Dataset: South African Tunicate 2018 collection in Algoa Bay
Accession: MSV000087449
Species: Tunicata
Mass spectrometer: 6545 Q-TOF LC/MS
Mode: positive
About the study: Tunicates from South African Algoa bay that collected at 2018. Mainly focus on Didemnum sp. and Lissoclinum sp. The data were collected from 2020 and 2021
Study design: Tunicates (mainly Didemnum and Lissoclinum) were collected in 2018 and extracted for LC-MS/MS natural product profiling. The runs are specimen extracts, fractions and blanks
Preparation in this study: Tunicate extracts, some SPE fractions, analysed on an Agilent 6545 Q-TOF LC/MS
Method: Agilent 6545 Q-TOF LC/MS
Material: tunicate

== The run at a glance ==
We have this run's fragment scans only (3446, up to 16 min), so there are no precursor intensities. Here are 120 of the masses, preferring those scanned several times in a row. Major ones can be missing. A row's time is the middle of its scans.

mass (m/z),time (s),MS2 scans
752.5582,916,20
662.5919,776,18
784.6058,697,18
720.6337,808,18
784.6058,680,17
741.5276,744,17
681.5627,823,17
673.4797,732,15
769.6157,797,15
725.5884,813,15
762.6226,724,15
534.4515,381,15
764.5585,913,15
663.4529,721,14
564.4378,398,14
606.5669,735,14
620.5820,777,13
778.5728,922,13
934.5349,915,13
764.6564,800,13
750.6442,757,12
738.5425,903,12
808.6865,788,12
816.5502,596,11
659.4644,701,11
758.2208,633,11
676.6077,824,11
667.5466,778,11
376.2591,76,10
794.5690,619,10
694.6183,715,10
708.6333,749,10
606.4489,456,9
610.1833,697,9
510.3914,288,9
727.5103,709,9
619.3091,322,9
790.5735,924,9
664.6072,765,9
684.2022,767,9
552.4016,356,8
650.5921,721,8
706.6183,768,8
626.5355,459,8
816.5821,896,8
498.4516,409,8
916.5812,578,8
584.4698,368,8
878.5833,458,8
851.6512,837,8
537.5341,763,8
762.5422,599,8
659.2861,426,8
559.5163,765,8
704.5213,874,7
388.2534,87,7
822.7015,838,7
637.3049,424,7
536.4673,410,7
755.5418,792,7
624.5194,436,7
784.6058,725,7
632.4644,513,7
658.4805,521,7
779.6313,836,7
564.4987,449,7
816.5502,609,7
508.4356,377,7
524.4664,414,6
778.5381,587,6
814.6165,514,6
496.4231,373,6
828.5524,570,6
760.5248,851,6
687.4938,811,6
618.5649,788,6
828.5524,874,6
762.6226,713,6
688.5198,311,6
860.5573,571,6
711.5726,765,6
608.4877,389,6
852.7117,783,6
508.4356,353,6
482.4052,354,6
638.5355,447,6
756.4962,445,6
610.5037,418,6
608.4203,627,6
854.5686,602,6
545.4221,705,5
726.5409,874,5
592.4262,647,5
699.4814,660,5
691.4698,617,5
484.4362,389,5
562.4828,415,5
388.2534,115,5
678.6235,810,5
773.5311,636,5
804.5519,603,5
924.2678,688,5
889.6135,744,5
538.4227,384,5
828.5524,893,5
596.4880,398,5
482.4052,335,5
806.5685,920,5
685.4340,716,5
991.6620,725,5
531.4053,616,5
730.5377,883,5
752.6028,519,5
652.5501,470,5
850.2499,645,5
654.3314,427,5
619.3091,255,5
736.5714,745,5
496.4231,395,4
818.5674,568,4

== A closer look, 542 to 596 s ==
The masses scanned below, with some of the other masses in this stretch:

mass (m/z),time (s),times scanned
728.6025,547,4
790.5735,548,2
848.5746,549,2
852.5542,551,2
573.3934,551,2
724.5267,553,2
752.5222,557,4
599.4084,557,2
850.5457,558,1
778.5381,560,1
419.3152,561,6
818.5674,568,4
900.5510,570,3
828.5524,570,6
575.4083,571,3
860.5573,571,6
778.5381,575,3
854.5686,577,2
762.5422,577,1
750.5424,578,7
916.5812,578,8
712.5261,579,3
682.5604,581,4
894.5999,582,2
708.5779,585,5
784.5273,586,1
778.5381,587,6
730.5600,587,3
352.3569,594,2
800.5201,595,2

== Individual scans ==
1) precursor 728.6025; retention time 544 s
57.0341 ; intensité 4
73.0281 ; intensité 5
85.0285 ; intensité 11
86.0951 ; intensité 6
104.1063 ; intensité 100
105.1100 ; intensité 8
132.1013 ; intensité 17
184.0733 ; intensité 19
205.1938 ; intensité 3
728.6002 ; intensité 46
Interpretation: Tentative composition C42H82NO8+.
Peak formulas, by exact mass: 73.0281 C3H5O2+; 85.0285 C4H5O2+; 104.1063 C5H14NO+; 132.1013 C6H14NO2+; 728.6002 precursor

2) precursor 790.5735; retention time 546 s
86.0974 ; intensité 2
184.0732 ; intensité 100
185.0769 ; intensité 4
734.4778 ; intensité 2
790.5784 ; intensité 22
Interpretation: Lipid: PC O-38:7 (C46H80NO7P, [M+H]+). Sum composition; the individual chains are not resolved.

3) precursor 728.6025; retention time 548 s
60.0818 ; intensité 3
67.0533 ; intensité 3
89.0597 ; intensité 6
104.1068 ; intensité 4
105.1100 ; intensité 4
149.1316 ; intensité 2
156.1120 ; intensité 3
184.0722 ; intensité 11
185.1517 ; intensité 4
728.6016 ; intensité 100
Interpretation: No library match. No formula scored well. Small ions: 149.1316 C11H17+, 104.1068 C5H14NO+, 89.0597 C4H9O2+, 67.0533 C5H7+. Often a marker: 104.1068 (choline), 89.0597 (polyethylene glycol unit); isomers are possible.

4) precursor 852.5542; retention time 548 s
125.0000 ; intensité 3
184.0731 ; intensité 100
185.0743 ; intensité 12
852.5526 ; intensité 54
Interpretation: Lipid: PC 42:11 (C50H78NO8P, [M+H]+).

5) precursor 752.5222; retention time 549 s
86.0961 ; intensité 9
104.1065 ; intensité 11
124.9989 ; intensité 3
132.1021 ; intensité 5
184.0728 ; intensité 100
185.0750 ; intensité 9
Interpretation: [M+H]+ of PC 34:5, C42H74NO8P (rule-based lipid annotation).
Peak formulas, by exact mass: 86.0961 C5H12N+; 104.1065 C5H14NO+; 132.1021 C6H14NO2+

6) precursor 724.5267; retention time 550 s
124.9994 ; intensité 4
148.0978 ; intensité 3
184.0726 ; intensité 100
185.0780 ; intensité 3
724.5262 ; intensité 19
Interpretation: Tentative composition C41H75NO7P+. Confidence 0.75.
Peak formulas, by exact mass: 124.9994 C2H6O4P+; 724.5262 precursor

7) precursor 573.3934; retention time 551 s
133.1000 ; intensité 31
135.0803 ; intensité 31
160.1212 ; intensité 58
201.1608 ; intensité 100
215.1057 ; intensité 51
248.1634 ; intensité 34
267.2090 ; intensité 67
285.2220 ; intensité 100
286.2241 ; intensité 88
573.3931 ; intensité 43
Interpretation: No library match. No formula scored well.

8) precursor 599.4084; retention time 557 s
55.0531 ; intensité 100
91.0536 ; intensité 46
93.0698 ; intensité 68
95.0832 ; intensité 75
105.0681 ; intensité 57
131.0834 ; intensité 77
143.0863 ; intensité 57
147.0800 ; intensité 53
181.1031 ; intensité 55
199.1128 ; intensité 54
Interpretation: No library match. No formula scored well. Small ions: 143.0863 C11H11+, 93.0698 C7H9+, 91.0536 C7H7+. Often a marker: 91.0536 (benzyl or tropylium); isomers are possible.

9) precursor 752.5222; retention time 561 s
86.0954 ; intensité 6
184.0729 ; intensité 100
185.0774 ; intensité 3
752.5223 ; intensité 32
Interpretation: PC 34:5, C42H74NO8P, [M+H]+; phosphatidylcholine by its class-specific fragments.
Peak formulas, by exact mass: 86.0954 C5H12N+; 752.5223 precursor

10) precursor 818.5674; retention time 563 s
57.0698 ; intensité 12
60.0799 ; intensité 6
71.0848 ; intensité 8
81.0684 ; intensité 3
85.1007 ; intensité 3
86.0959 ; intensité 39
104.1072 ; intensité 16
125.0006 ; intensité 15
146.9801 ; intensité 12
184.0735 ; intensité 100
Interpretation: Ion formula C45H82NNaO8P+; adduct and structure open. Confidence 0.97. Likely class: Glycerophospholipids.
Peak formulas, by exact mass: 57.0698 C4H9+; 60.0799 C3H10N+; 71.0848 C5H11+; 86.0959 C5H12N+; 104.1072 C5H14NO+

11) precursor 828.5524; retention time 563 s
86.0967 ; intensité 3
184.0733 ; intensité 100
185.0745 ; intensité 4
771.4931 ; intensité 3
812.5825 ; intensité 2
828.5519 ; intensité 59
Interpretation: Level 3: PC 40:9 | C48H78NO8P | [M+H]+.

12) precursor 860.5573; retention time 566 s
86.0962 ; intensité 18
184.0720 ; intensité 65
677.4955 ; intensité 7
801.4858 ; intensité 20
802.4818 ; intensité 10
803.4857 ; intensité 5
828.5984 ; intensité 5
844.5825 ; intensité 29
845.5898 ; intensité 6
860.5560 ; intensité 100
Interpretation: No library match. No formula scored well. Neutral losses: C3H9N to 801.4858. Small ions: 86.0962 C5H12N+.

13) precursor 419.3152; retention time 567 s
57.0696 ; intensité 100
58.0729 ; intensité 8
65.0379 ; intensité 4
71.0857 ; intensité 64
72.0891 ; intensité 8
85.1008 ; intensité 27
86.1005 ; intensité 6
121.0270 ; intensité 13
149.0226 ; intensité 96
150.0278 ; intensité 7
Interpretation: [M+H]+ of Diisononyl phthalate (C26H42O4); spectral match. c1(C(=O)OCCCCCCC(C)C)ccccc1C(=O)OCCCCCCC(C)C A positional isomer or stereoisomer could give the same spectrum. Belongs to Benzenoids > Benzene and substituted derivatives.
Peak formulas, by exact mass: 57.0696 C4H9+; 71.0857 C5H11+; 85.1008 C6H13+; 149.0226 C8H5O3+

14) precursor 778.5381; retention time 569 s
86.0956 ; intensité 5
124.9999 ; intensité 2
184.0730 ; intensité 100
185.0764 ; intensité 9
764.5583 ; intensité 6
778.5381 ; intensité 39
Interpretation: phosphatidylcholine; PC 36:6; C44H76NO8P; [M+H]+. Sum composition; the individual chains are not resolved.
Peak formulas, by exact mass: 86.0956 C5H12N+; 778.5381 precursor

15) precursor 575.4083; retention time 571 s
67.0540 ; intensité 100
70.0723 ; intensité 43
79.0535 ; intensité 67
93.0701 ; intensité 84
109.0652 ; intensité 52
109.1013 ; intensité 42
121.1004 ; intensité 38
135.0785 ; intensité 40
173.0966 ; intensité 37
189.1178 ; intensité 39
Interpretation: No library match. No formula scored well. Small ions: 121.1004 C9H13+, 109.1013 C8H13+, 109.0652 C7H9O+, 93.0701 C7H9+, 79.0535 C6H7+, 67.0540 C5H7+.

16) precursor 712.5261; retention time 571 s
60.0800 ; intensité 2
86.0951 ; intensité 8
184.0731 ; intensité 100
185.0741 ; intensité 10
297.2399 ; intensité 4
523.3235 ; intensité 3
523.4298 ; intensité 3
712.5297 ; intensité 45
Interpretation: ether phosphatidylcholine; PC O-32:4; C40H74NO7P; [M+H]+.

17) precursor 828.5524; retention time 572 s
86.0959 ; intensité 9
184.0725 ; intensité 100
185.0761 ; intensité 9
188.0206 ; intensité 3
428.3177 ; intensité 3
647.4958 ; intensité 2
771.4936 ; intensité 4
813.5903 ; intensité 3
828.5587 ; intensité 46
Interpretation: Fragments are those of a phosphatidylcholine. Mass fits PC 40:9, C48H78NO8P, as [M+H]+.
Peak formulas, by exact mass: 86.0959 C5H12N+; 771.4936 C45H72O8P+; 828.5587 precursor

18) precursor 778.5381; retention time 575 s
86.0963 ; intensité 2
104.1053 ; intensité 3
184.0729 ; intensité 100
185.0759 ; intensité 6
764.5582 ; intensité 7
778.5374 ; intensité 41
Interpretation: Level 3: PC 36:6 | C44H76NO8P | [M+H]+.

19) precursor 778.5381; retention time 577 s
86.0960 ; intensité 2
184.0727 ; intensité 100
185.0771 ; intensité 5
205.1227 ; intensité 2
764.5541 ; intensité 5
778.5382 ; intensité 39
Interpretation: [M+H]+ of PC 36:6, C44H76NO8P (rule-based lipid annotation). Sum composition; the individual chains are not resolved.

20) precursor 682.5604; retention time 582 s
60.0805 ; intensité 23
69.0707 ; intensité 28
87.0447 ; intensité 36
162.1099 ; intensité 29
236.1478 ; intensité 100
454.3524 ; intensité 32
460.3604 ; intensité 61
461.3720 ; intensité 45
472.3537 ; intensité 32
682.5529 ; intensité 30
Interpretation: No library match. No formula scored well. Small ions: 87.0447 C4H7O2+, 69.0707 C5H9+, 60.0805 C3H10N+.

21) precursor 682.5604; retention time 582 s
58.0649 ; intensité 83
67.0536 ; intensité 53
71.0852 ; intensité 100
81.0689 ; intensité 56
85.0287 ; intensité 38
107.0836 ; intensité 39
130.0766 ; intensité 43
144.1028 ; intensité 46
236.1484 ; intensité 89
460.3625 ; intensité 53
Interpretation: Fragments are those of a DGTS or DGTA betaine lipid. Mass fits DGTS 30:1, C40H75NO7, as [M+H]+. Only the total of carbons and double bonds is known.
Peak formulas, by exact mass: 58.0649 C3H8N+; 67.0536 C5H7+; 71.0852 C5H11+; 81.0689 C6H9+; 85.0287 C4H5O2+; 130.0766 C10H10+•; 144.1028 C7H14NO2+; 236.1484 C10H22NO5+; 460.3625 C25H50NO6+

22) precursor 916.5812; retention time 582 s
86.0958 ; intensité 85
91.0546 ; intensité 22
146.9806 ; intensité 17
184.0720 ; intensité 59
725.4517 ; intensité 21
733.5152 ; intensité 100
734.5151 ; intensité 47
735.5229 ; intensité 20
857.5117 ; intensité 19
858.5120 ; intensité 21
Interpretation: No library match. No formula scored well. Small ions: 91.0546 C7H7+, 86.0958 C5H12N+. Often a marker: 91.0546 (benzyl or tropylium); isomers are possible.

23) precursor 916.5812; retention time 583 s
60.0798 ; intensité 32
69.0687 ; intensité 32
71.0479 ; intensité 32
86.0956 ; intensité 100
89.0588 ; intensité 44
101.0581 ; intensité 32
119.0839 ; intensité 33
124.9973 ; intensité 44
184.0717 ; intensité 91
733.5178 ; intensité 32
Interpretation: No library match. No formula scored well. Small ions: 89.0588 C4H9O2+, 86.0956 C5H12N+. Often a marker: 89.0588 (polyethylene glycol unit); isomers are possible.

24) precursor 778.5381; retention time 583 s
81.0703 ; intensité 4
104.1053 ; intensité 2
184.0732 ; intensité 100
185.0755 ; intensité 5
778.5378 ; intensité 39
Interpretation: [M+H]+ of PC 36:6, C44H76NO8P (rule-based lipid annotation). Sum composition; the individual chains are not resolved.
Peak formulas, by exact mass: 81.0703 C6H9+; 778.5378 precursor

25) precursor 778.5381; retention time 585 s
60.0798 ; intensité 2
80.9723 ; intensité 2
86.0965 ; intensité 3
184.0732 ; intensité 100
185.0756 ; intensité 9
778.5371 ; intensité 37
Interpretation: PC 36:6, C44H76NO8P, [M+H]+; phosphatidylcholine by its class-specific fragments.

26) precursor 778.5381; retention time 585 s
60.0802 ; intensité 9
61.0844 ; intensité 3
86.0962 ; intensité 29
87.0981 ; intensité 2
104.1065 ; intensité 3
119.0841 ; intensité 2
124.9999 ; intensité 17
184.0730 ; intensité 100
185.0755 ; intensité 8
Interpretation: Lipid: PC 36:6 (C44H76NO8P, [M+H]+). Sum composition; the individual chains are not resolved.
Peak formulas, by exact mass: 60.0802 C3H10N+; 86.0962 C5H12N+; 124.9999 C2H6O4P+

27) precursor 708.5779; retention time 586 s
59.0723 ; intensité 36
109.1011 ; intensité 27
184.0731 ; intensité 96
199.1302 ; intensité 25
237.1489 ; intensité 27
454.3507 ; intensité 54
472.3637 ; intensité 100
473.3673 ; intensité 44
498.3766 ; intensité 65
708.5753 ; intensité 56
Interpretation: Level 3: DGTS 32:2 | C42H77NO7 | [M+H]+. Sum composition; the individual chains are not resolved.
Peak formulas, by exact mass: 109.1011 C8H13+; 237.1489 C14H21O3+; 454.3507 C26H48NO5+; 472.3637 C26H50NO6+; 498.3766 C28H52NO6+; 708.5753 precursor

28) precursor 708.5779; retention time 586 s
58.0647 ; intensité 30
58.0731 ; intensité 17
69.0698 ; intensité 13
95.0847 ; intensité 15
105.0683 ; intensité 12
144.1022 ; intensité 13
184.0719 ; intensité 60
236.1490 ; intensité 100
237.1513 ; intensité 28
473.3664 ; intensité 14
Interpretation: Lipid: DGTS 32:2 (C42H77NO7, [M+H]+).
Peak formulas, by exact mass: 58.0647 C3H8N+; 69.0698 C5H9+; 95.0847 C7H11+; 144.1022 C7H14NO2+; 236.1490 C10H22NO5+

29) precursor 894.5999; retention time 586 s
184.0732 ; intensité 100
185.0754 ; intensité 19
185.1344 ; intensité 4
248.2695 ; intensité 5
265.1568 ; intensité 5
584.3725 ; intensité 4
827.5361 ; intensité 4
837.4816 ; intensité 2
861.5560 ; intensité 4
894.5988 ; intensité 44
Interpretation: Precursor ion composition C53H85NO8P+; no structure assigned.
Peak formulas, by exact mass: 265.1568 C12H26O4P+; 894.5988 precursor

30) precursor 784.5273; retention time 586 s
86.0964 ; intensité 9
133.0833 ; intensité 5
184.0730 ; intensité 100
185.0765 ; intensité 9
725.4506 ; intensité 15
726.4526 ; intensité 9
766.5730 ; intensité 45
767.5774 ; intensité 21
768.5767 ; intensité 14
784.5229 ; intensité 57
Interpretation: Probably PC 38:8, C46H76NO8P, as [M+H-H2O]+. Confidence 0.74.
Peak formulas, by exact mass: 86.0964 C5H12N+; 725.4506 C43H66O7P+; 726.4526 C42H65NO7P+; 784.5229 precursor

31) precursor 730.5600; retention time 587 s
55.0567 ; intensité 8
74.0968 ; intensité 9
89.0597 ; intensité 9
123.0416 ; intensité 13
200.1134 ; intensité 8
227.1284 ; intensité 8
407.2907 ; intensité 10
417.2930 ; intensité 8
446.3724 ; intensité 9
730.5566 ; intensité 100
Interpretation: Elutes with scan 27, and the two masses fit one molecule, C42H77NO7, as [M+H]+ there and [M+Na]+ here. Going by this scan only: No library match. No formula scored well. Small ions: 89.0597 C4H9O2+, 74.0968 C4H12N+. Often a marker: 89.0597 (polyethylene glycol unit); isomers are possible.

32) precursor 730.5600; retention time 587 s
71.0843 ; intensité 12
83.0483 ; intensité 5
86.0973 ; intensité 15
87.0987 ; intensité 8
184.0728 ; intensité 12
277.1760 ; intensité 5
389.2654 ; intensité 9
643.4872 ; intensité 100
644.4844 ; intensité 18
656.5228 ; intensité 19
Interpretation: Comes out with scan 27, and the two masses fit one molecule, C42H77NO7, as [M+H]+ there and [M+Na]+ here. So this ion is probably C42H77NNaO7+.
Peak formulas, by exact mass: 83.0483 C5H7O+; 86.0973 C5H12N+; 277.1760 C15H26NaO3+; 389.2654 C22H38NaO4+; 643.4872 C38H68NaO6+

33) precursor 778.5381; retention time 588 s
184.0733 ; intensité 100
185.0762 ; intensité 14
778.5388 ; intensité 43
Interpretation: Lipid: PC 36:6 (C44H76NO8P, [M+H]+).

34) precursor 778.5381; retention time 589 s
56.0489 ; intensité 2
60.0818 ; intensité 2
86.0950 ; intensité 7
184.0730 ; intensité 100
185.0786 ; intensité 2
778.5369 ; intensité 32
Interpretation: Lipid: PC 36:6 (C44H76NO8P, [M+H]+). Sum composition; the individual chains are not resolved.

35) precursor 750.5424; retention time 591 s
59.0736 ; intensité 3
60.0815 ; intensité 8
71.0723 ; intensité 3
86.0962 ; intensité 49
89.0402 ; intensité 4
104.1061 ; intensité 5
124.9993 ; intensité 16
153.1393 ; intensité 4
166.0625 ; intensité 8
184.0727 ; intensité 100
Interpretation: Tentative composition C43H77NO7P+.
Peak formulas, by exact mass: 60.0815 C3H10N+; 86.0962 C5H12N+; 104.1061 C5H14NO+; 124.9993 C2H6O4P+; 166.0625 C5H13NO3P+

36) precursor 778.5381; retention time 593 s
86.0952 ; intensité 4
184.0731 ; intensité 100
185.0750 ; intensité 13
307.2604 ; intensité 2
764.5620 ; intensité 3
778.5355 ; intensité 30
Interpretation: PC 36:6, C44H76NO8P, [M+H]+; phosphatidylcholine by its class-specific fragments. Sum composition; the individual chains are not resolved.

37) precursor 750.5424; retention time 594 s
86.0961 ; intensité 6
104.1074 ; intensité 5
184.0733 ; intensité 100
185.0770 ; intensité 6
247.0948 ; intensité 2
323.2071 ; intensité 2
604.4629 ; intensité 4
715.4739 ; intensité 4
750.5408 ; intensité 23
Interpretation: Tentative composition C43H77NO7P+. Confidence 0.86.
Peak formulas, by exact mass: 86.0961 C5H12N+; 104.1074 C5H14NO+; 750.5408 precursor

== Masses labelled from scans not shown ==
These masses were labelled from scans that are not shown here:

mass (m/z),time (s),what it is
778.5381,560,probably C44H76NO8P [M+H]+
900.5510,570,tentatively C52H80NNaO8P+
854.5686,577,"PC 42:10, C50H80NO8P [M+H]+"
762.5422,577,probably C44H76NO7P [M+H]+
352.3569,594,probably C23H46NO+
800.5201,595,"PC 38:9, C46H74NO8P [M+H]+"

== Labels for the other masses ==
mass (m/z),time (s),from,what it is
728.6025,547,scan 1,tentatively C42H82NO8+
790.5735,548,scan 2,"PC O-38:7, C46H80NO7P [M+H]+"
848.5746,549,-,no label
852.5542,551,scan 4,"PC 42:11, C50H78NO8P [M+H]+"
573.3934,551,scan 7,no label
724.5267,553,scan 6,tentatively C41H75NO7P+
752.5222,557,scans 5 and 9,"PC 34:5, C42H74NO8P [M+H]+"
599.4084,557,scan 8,no label
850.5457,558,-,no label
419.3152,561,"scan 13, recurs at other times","putatively Diisononyl phthalate or an isomer, C26H42O4 [M+H]+, usually a lab contaminant (perhaps background, or a peak's tail)"
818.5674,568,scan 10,C45H82NNaO8P+
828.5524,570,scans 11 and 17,"PC 40:9, C48H78NO8P [M+H]+"
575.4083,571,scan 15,no label
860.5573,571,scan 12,no label
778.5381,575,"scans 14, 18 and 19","PC 36:6, C44H76NO8P [M+H]+"
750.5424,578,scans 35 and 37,tentatively C43H77NO7P+
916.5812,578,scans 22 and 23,no label
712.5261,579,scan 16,"PC O-32:4, C40H74NO7P [M+H]+"
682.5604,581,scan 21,"DGTS 30:1, C40H75NO7 [M+H]+"
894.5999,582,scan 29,C53H85NO8P+
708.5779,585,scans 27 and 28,"DGTS 32:2, C42H77NO7 [M+H]+"
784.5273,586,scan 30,"likely PC 38:8, C46H76NO8P [M+H-H2O]+"
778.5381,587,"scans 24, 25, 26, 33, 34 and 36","PC 36:6, C44H76NO8P [M+H]+"
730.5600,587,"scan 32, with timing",probably [M+Na]+ of the molecule that gives 708.5779 (DGTS 32:2)

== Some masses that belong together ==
- At 585 s, 2 masses probably come from one molecule, DGTS 32:2 (C42H77NO7): 708.5779 [M+H]+ and 730.5600 [M+Na]+.